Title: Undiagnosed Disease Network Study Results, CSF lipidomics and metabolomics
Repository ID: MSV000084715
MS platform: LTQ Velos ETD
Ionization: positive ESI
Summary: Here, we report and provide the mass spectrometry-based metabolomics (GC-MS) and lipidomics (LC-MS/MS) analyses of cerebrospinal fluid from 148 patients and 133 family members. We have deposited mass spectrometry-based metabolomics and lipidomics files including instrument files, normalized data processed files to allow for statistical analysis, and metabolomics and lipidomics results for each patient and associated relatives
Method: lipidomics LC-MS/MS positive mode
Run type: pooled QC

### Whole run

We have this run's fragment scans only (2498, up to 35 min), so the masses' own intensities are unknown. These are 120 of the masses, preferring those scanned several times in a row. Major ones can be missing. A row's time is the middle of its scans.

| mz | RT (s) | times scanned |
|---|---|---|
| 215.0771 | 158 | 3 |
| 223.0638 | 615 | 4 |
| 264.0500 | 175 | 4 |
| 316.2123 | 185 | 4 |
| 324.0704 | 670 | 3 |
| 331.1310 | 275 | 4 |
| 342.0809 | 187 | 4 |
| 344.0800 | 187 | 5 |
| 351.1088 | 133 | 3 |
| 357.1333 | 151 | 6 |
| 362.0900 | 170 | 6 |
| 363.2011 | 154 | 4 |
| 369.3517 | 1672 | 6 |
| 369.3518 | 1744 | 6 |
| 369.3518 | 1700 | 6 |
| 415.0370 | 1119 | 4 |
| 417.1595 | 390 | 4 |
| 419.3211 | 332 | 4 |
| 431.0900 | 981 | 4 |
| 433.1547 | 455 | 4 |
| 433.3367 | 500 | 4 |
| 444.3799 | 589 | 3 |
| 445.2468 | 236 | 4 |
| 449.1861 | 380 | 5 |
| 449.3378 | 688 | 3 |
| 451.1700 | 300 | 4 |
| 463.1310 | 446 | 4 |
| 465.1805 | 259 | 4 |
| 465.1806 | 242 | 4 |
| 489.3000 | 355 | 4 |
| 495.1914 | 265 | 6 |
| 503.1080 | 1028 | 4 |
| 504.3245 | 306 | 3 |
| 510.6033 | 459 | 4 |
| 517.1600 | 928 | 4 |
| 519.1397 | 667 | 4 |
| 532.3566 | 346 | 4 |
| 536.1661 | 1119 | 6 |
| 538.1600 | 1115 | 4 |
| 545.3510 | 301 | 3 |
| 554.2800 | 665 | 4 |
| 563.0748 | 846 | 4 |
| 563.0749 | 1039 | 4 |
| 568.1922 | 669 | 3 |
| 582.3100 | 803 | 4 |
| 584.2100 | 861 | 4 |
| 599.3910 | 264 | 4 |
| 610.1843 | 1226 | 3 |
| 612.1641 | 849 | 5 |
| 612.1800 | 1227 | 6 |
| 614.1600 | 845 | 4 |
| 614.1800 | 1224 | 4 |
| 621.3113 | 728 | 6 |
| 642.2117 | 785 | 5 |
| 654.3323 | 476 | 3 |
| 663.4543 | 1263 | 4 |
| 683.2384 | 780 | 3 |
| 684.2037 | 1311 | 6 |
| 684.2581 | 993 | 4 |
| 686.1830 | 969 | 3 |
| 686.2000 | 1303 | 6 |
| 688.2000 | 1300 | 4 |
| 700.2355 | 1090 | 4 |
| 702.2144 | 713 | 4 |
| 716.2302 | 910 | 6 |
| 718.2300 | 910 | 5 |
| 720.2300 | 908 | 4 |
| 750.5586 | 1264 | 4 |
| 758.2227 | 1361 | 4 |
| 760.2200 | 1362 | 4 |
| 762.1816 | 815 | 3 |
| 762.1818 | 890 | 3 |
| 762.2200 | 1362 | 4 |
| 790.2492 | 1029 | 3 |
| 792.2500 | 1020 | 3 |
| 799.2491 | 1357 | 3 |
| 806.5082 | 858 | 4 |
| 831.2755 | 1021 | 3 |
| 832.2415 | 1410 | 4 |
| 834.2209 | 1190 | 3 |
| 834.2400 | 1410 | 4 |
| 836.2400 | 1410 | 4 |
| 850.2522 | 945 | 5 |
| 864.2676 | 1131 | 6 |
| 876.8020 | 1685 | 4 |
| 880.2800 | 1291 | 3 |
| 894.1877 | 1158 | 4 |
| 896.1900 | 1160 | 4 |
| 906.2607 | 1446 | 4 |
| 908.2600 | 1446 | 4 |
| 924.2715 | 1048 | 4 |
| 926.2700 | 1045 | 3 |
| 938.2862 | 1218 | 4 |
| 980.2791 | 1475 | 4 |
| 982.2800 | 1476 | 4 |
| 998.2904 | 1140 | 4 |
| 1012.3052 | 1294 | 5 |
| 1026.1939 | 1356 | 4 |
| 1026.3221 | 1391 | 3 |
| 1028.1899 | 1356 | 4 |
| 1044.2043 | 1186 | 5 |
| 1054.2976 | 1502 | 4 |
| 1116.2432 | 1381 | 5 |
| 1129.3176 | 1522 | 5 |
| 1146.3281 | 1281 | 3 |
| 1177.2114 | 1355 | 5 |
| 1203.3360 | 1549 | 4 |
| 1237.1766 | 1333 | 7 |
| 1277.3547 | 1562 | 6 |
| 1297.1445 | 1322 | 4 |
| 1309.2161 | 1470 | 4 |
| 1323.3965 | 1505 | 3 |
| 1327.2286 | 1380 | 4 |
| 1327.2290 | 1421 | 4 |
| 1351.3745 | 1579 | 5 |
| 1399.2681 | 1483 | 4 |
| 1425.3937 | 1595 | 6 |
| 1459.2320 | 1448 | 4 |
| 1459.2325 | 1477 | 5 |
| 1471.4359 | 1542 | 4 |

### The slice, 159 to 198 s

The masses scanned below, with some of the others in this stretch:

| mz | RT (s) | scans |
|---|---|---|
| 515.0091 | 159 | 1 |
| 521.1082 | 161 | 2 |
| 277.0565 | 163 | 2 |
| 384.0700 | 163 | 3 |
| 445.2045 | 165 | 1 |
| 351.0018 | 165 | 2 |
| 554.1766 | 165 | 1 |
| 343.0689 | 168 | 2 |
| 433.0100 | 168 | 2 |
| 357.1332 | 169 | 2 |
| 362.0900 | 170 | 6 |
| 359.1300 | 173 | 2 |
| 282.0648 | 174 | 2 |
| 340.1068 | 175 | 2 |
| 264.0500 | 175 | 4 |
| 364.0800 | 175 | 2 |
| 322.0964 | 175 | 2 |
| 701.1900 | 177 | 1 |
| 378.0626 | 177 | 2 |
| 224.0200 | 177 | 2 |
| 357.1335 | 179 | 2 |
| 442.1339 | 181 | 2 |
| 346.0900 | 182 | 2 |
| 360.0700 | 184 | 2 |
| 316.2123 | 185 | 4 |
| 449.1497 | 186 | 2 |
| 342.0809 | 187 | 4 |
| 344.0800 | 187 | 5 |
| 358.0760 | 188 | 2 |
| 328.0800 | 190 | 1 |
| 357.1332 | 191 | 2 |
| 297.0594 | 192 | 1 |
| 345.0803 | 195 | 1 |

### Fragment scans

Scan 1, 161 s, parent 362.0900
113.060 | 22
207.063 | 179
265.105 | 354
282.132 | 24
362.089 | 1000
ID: C12H21NO8S, seen as [M+Na]+. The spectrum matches topiramate, CC1(C)OC2COC3(COS(N)(=O)=O)OC(C)(C)OC3C2O1 (MSI level 2). Stereochemistry is not determined. (Organoheterocyclic compounds > Dioxolopyrans).
Peak formulas, by exact mass: 113.060 = C6H9O2+ | 207.063 = C9H12NaO4+ | 265.105 = C12H18NaO5+ | 282.132 = C12H21NNaO5+ | 362.089 = precursor

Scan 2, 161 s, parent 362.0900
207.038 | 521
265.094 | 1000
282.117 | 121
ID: Composition C12H21NNaO8S+; not identified further. A better scan would help confirm this.

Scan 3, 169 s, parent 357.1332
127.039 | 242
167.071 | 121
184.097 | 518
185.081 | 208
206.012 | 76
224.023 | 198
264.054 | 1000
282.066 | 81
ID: Appears at about the same time as scan 1, and together they fit one molecule, C12H21NO8S, as [M+Na]+ there and [M+NH4]+ here. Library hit: topiramate; C12H21NO8S; [M+NH4]+; CC1(C)OC2COC3(COS(N)(=O)=O)OC(C)(C)OC3C2O1. No standard was run, so an isomer is possible.
Peak formulas, by exact mass: 127.039 = C6H7O3+ | 167.071 = C9H11O3+ | 184.097 = C9H14NO3+ | 185.081 = C9H13O4+ | 224.023 = C6H10NO6S+ | 264.054 = C9H14NO6S+ | 282.066 = C9H16NO7S+

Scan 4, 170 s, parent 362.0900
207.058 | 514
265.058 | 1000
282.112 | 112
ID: Composition C12H21NNaO8S+; not identified further. A better scan would help confirm this.

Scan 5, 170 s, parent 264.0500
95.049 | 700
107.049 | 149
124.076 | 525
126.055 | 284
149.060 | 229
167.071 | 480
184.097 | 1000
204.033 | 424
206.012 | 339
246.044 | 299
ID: By mass alone: 126.055 C6H8NO2+, 124.076 C7H10NO+, 107.049 C7H7O+, 95.049 C6H7O+.

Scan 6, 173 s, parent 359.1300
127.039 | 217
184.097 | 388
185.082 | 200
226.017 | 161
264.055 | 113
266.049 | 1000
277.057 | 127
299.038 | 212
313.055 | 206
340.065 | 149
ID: Best ion formula, uncertain: C12H25N2O8S+. The selected precursor is its M+2 isotope peak.

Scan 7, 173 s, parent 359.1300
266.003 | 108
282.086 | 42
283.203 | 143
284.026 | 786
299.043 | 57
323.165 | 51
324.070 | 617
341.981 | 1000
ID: Best ion formula, uncertain: C12H25N2O8S+. The selected precursor is its M+2 isotope peak.

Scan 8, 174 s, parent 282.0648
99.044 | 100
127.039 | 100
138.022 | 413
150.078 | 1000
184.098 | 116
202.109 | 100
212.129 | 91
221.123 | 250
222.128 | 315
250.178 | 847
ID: Best ion formula, uncertain: C9H16NO7S+. Another ion of the same compound would help confirm this.

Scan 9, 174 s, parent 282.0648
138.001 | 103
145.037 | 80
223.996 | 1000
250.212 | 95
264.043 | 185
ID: Best ion formula, uncertain: C9H16NO7S+. Another ion of the same compound would help confirm this.

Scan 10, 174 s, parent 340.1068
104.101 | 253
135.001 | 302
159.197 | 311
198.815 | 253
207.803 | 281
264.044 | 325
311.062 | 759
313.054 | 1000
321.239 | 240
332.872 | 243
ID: This mass peaks at the same time as that of scan 1, and together they fit one molecule, C12H21NO8S, as [M+Na]+ there and [M+H]+ here. That would make the ion C12H22NO8S+.

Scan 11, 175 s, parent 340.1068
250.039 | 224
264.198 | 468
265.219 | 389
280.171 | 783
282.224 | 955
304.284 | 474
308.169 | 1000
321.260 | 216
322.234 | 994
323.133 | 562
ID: This mass peaks at the same time as that of scan 1, and together they fit one molecule, C12H21NO8S, as [M+Na]+ there and [M+H]+ here. That would make the ion C12H22NO8S+.

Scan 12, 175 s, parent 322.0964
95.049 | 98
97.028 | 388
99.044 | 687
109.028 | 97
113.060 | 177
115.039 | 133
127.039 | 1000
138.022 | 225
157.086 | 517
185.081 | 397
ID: Ranked ion formulas (unconfirmed): C12H20NO7S+ 0.61. Under C12H20NO7S+: fragment formulas: 185.081 C9H13O4+, 157.086 C8H13O3+, 138.022 C3H8NO3S+, 127.039 C6H7O3+, 115.039 C5H7O3+, 113.060 C6H9O2+, 109.028 C6H5O2+, 99.044 C5H7O2+, 97.028 C5H5O2+, 95.049 C6H7O+.

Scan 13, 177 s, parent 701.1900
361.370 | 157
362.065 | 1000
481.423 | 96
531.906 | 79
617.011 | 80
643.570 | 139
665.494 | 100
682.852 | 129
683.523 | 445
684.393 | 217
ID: Best ion formula, uncertain: C28H38NaO19+.

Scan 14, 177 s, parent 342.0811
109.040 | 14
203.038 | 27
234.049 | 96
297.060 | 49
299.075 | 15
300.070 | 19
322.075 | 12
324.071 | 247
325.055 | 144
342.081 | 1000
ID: Tentatively 4-hydroxymidazolam, Cc1ncc2n1-c1ccc(Cl)cc1C(c1ccccc1F)=NC2O (C18H13ClFN3O, [M+H]+). Class: Benzodiazepines.
Possible structures for C18H13ClFN3O [M+H]+ (probability): 4-hydroxymidazolam, Cc1ncc2n1-c1ccc(Cl)cc1C(c1ccccc1F)=NC2O: 0.61 | alpha-Hydroxymidazolam, OCc1ncc2n1-c1ccc(Cl)cc1C(c1ccccc1F)=NC2: 0.06 | none of these: 0.33
Peak formulas, by exact mass: 109.040 = C5H5N2O+ | 234.049 = C13H10ClFN+ | 297.060 = C17H11ClFN2+ | 299.075 = C17H13ClFN2+ | 300.070 = C16H12ClFN3+ | 322.075 = C18H13ClN3O+ | 324.071 = C18H12ClFN3+ | 325.055 = C18H11ClFN2O+ | 342.081 = precursor

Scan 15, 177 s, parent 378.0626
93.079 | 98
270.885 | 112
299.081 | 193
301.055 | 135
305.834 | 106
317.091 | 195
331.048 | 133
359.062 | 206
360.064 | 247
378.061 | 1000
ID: Composition C12H21KNO8S+; not identified further. Another ion of the same compound would help confirm this.

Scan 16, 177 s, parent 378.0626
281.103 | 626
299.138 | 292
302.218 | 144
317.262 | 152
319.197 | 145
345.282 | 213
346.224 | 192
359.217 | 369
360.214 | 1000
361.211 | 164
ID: Composition C12H21KNO8S+; not identified further. Another ion of the same compound would help confirm this.

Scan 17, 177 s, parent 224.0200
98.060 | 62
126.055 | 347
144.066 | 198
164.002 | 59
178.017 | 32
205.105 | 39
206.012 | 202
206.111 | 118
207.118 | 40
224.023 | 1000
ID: Ion C6H10NO6S+, likely [M+H]+ of C6H9NO6S; structure open.
Peak formulas, by exact mass: 98.060 = C5H8NO+ | 126.055 = C6H8NO2+ | 144.066 = C6H10NO3+ | 164.002 = C4H6NO4S+ | 178.017 = C5H8NO4S+ | 206.012 = C6H8NO5S+ | 224.023 = precursor

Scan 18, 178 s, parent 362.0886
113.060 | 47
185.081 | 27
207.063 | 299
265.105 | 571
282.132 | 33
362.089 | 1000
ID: [M+Na]+, C12H21NO8S, O1C(C)(C)OC2C3OC(C)(C)OC3COC12COS(N)(=O)=O, topiramate [level 2] Regioisomers cannot be ruled out by MS2.
Peak formulas, by exact mass: 113.060 = C6H9O2+ | 185.081 = C9H13O4+ | 207.063 = C9H12NaO4+ | 265.105 = C12H18NaO5+ | 282.132 = C12H21NNaO5+ | 362.089 = precursor

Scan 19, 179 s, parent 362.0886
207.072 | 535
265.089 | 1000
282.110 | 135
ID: [M+Na]+ of C12H21NO8S; probably topiramate, CC1(C)OC2COC3(COS(N)(=O)=O)OC(C)(C)OC3C2O1 or a near isomer. Class: Dioxolopyrans. A better scan would help confirm this.
Peak formulas, by exact mass: 207.072 = C11H13NOS+• | 265.089 = C8H18NaO8+

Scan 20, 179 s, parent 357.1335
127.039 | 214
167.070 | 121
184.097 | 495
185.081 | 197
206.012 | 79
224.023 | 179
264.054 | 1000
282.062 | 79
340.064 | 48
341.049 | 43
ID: [M+NH4]+ of topiramate (C12H21NO8S); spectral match. CC1(C)OC2COC3(COS(N)(=O)=O)OC(C)(C)OC3C2O1 No standard was run, so an isomer is possible.
Peak formulas, by exact mass: 127.039 = C6H7O3+ | 167.070 = C9H11O3+ | 184.097 = C9H14NO3+ | 185.081 = C9H13O4+ | 224.023 = C6H10NO6S+ | 264.054 = C9H14NO6S+

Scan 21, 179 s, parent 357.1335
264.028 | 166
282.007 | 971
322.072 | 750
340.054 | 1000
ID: Composition C12H25N2O8S+; not identified further. A better scan would help confirm this. Much of the strong signal is not assigned to this ion.

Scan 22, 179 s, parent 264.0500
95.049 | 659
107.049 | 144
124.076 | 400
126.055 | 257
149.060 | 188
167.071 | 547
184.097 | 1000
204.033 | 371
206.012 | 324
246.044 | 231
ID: By mass alone: 126.055 C6H8NO2+, 124.076 C7H10NO+, 107.049 C7H7O+, 95.049 C6H7O+.

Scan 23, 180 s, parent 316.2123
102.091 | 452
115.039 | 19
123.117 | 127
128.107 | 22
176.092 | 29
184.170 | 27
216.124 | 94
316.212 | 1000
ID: Ion C16H30NO5+, likely [M+H]+ of C16H29NO5; structure open.
Possible structures for C16H29NO5 [M+H]+ (probability): COC(=O)CCC(=O)OCCN1C(C)(C)CC(O)CC1(C)C: 0.11 | CC1(C)CC(OC(=O)CCCC(=O)O)CC(C)(C)N1CCO (in silico): 0.03 | COC(=O)CCC(=O)OC1CC(C)(C)N(CCO)C(C)(C)C1 (in silico): 0.03 | none of these: 0.83
Peak formulas, by exact mass: 102.091 = C5H12NO+ | 115.039 = C5H7O3+ | 123.117 = C9H15+ | 128.107 = C7H14NO+ | 176.092 = C7H14NO4+ | 184.170 = C11H22NO+ | 216.124 = C10H18NO4+ | 316.212 = precursor

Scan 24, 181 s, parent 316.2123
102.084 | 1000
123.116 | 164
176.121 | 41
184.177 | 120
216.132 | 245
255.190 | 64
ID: Composition C16H30NO5+; not identified further. A better scan would help confirm this. Much of the strong signal is not assigned to this ion.

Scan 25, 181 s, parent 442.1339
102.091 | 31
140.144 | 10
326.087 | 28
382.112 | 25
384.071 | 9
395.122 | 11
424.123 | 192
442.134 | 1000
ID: Neutral losses: H2O to 424.123, C2H4O2 to 382.112. By mass alone: 140.144 C9H18N+, 102.091 C5H12NO+. Ranked ion formulas (unconfirmed): C19H29BrN3O4+ 0.35.

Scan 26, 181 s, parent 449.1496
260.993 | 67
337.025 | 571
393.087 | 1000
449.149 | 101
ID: Neutral losses: C4H8 to 393.087. Ranked ion formulas (unconfirmed): C19H31O8P2+ 0.43; C24H27NaO5P+ 0.09.

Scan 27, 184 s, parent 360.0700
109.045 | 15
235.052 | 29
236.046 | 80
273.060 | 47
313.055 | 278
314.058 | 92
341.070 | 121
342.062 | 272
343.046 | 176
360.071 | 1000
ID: Ranked ion formulas (unconfirmed): C17H13F2N3O2P+ 0.38.

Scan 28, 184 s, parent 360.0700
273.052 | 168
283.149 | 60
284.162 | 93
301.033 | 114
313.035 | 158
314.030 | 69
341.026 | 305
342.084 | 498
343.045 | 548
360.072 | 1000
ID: Neutral losses: NH3 to 343.045.

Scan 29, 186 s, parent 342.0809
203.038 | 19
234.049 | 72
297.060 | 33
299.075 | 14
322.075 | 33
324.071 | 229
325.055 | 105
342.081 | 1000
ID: Tentatively 4-hydroxymidazolam, Cc1ncc2n1-c1ccc(Cl)cc1C(c1ccccc1F)=NC2O (C18H13ClFN3O, [M+H]+). Class: Benzodiazepines.
Possible structures for C18H13ClFN3O [M+H]+ (probability): 4-hydroxymidazolam, Cc1ncc2n1-c1ccc(Cl)cc1C(c1ccccc1F)=NC2O: 0.61 | alpha-Hydroxymidazolam, OCc1ncc2n1-c1ccc(Cl)cc1C(c1ccccc1F)=NC2: 0.06 | none of these: 0.33
Peak formulas, by exact mass: 234.049 = C13H10ClFN+ | 297.060 = C17H11ClFN2+ | 299.075 = C17H13ClFN2+ | 322.075 = C18H13ClN3O+ | 324.071 = C18H12ClFN3+ | 325.055 = C18H11ClFN2O+ | 342.081 = precursor

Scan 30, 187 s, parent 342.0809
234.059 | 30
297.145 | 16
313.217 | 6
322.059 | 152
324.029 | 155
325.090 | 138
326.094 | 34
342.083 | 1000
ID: Composition C18H14ClFN3O+; not identified further. A better scan would help confirm this.

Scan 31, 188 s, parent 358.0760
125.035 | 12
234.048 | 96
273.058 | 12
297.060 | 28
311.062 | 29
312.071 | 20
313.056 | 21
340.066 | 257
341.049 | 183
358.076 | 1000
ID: Ion C18H14ClFN3O2+, likely [M+H]+ of C18H13ClFN3O2; structure open.
Possible structures for C18H13ClFN3O2 [M+H]+ (probability): 1',4-dihydroxymidazolam, OCc1ncc2n1-c1ccc(Cl)cc1C(c1ccccc1F)=NC2O: 0.26 | OCc1ncc2n1-c1ccc(Cl)cc1C(c1cccc(O)c1F)=NC2 (in silico): 0.07 | OCc1ncc2n1-c1ccc(Cl)cc1C(c1ccc(O)cc1F)=NC2 (in silico): 0.05 | none of these: 0.62
Peak formulas, by exact mass: 125.035 = C5H5N2O2+ | 234.048 = C13H10ClFN+ | 297.060 = C17H11ClFN2+ | 311.062 = C17H11ClFN3+• | 312.071 = C17H12ClFN3+ | 313.056 = C17H11ClFN2O+ | 340.066 = C18H12ClFN3O+ | 341.049 = C18H11ClFN2O2+ | 358.076 = precursor

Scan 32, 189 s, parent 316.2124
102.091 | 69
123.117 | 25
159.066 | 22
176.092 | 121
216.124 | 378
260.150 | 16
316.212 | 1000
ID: Tentatively COC(=O)CCC(=O)OCCN1C(C)(C)CC(O)CC1(C)C (C16H29NO5, [M+H]+).
Possible structures for C16H29NO5 [M+H]+ (probability): COC(=O)CCC(=O)OCCN1C(C)(C)CC(O)CC1(C)C: 0.65 | C=C(CC(=O)OC)OOCCN1C(C)(C)CC(O)CC1(C)C: 0.06 | COC(=O)CCC(=O)OCCN1C(C)(C)CCC(O)C1(C)C: 0.03 | none of these: 0.26
Peak formulas, by exact mass: 102.091 = C5H12NO+ | 123.117 = C9H15+ | 159.066 = C7H11O4+ | 176.092 = C7H14NO4+ | 216.124 = C10H18NO4+ | 260.150 = C12H22NO5+ | 316.212 = precursor

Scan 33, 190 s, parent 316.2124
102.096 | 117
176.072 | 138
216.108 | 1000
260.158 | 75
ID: Composition C16H30NO5+; not identified further. A better scan would help confirm this. Much of the strong signal is not assigned to this ion.

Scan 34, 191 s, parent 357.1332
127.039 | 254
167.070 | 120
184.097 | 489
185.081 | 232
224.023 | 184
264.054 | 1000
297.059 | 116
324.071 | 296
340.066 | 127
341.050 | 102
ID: [M+NH4]+ of C12H21NO8S; probably topiramate, CC1(C)OC2COC3(COS(N)(=O)=O)OC(C)(C)OC3C2O1 or a near isomer. Class: Dioxolopyrans.
Peak formulas, by exact mass: 127.039 = C6H7O3+ | 167.070 = C9H11O3+ | 184.097 = C9H14NO3+ | 185.081 = C9H13O4+ | 224.023 = C6H10NO6S+ | 264.054 = C9H14NO6S+

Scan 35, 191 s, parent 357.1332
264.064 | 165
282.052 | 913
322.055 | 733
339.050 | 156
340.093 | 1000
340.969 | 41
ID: Composition C12H25N2O8S+; not identified further. A better scan would help confirm this.

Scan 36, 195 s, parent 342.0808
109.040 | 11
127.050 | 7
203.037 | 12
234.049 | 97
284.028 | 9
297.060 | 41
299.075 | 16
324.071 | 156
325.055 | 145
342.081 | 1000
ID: Tentatively 4-hydroxymidazolam, Cc1ncc2n1-c1ccc(Cl)cc1C(c1ccccc1F)=NC2O (C18H13ClFN3O, [M+H]+). Class: Benzodiazepines.
Possible structures for C18H13ClFN3O [M+H]+ (probability): 4-hydroxymidazolam, Cc1ncc2n1-c1ccc(Cl)cc1C(c1ccccc1F)=NC2O: 0.61 | alpha-Hydroxymidazolam, OCc1ncc2n1-c1ccc(Cl)cc1C(c1ccccc1F)=NC2: 0.06 | none of these: 0.33
Peak formulas, by exact mass: 109.040 = C5H5N2O+ | 203.037 = C11H8ClN2+ | 234.049 = C13H10ClFN+ | 284.028 = C16H8ClFNO+ | 297.060 = C17H11ClFN2+ | 299.075 = C17H13ClFN2+ | 324.071 = C18H12ClFN3+ | 325.055 = C18H11ClFN2O+ | 342.081 = precursor

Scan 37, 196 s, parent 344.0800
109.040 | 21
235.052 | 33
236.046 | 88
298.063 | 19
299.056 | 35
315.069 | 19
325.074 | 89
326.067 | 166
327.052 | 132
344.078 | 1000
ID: By mass alone: 109.040 C5H5N2O+.

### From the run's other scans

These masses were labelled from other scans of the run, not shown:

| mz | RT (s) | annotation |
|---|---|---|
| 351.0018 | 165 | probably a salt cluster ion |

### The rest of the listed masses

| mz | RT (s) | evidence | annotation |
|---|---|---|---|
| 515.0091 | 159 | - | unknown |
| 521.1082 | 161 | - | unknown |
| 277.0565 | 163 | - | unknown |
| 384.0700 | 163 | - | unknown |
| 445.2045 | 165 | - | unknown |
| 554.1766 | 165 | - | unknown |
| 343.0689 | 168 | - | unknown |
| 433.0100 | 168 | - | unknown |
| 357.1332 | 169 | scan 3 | putatively topiramate or an isomer, C12H21NO8S [M+NH4]+ |
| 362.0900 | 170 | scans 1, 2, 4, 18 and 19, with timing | probably [M+Na]+ of the molecule that gives 357.1332 (putatively topiramate or an isomer) |
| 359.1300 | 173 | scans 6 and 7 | perhaps an isotope peak of C12H25N2O8S+ |
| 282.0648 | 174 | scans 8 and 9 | tentatively C9H16NO7S+ |
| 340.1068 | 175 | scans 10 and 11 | probably C12H22NO8S+ |
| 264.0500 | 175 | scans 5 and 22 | unknown |
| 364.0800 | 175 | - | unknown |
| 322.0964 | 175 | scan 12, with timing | probably [M+H-H2O]+ of the molecule that gives 357.1335 (putatively topiramate or an isomer) |
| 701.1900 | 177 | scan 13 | tentatively C28H38NaO19+ |
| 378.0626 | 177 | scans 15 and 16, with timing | probably [M+K]+ of the molecule that gives 357.1335 (putatively topiramate or an isomer) |
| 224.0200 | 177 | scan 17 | probably C6H9NO6S [M+H]+ |
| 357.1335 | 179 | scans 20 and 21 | putatively topiramate or an isomer, C12H21NO8S [M+NH4]+ |
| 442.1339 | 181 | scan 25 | unknown |
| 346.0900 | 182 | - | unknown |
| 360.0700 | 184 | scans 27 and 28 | unknown |
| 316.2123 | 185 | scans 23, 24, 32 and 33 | tentatively COC(=O)CCC(=O)OCCN1C(C)(C)CC(O)CC1(C)C, C16H29NO5 [M+H]+, usually a lab contaminant |
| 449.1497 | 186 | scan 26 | unknown |
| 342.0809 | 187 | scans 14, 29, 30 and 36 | tentatively 4-hydroxymidazolam, C18H13ClFN3O [M+H]+ |
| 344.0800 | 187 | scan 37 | unknown |
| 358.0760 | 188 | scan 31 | probably C18H13ClFN3O2 [M+H]+ |
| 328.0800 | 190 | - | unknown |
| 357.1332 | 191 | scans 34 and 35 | likely topiramate or an isomer, C12H21NO8S [M+NH4]+ |
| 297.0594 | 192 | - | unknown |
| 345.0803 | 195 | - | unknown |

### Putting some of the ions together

- At 169 s, 2 masses probably come from one molecule, putatively topiramate or an isomer (C12H21NO8S): 357.1332 [M+NH4]+ and 362.0900 [M+Na]+.
- At 179 s, 3 masses probably come from one molecule, putatively topiramate or an isomer (C12H21NO8S): 357.1335 [M+NH4]+, 378.0626 [M+K]+ and 322.0964 [M+H-H2O]+.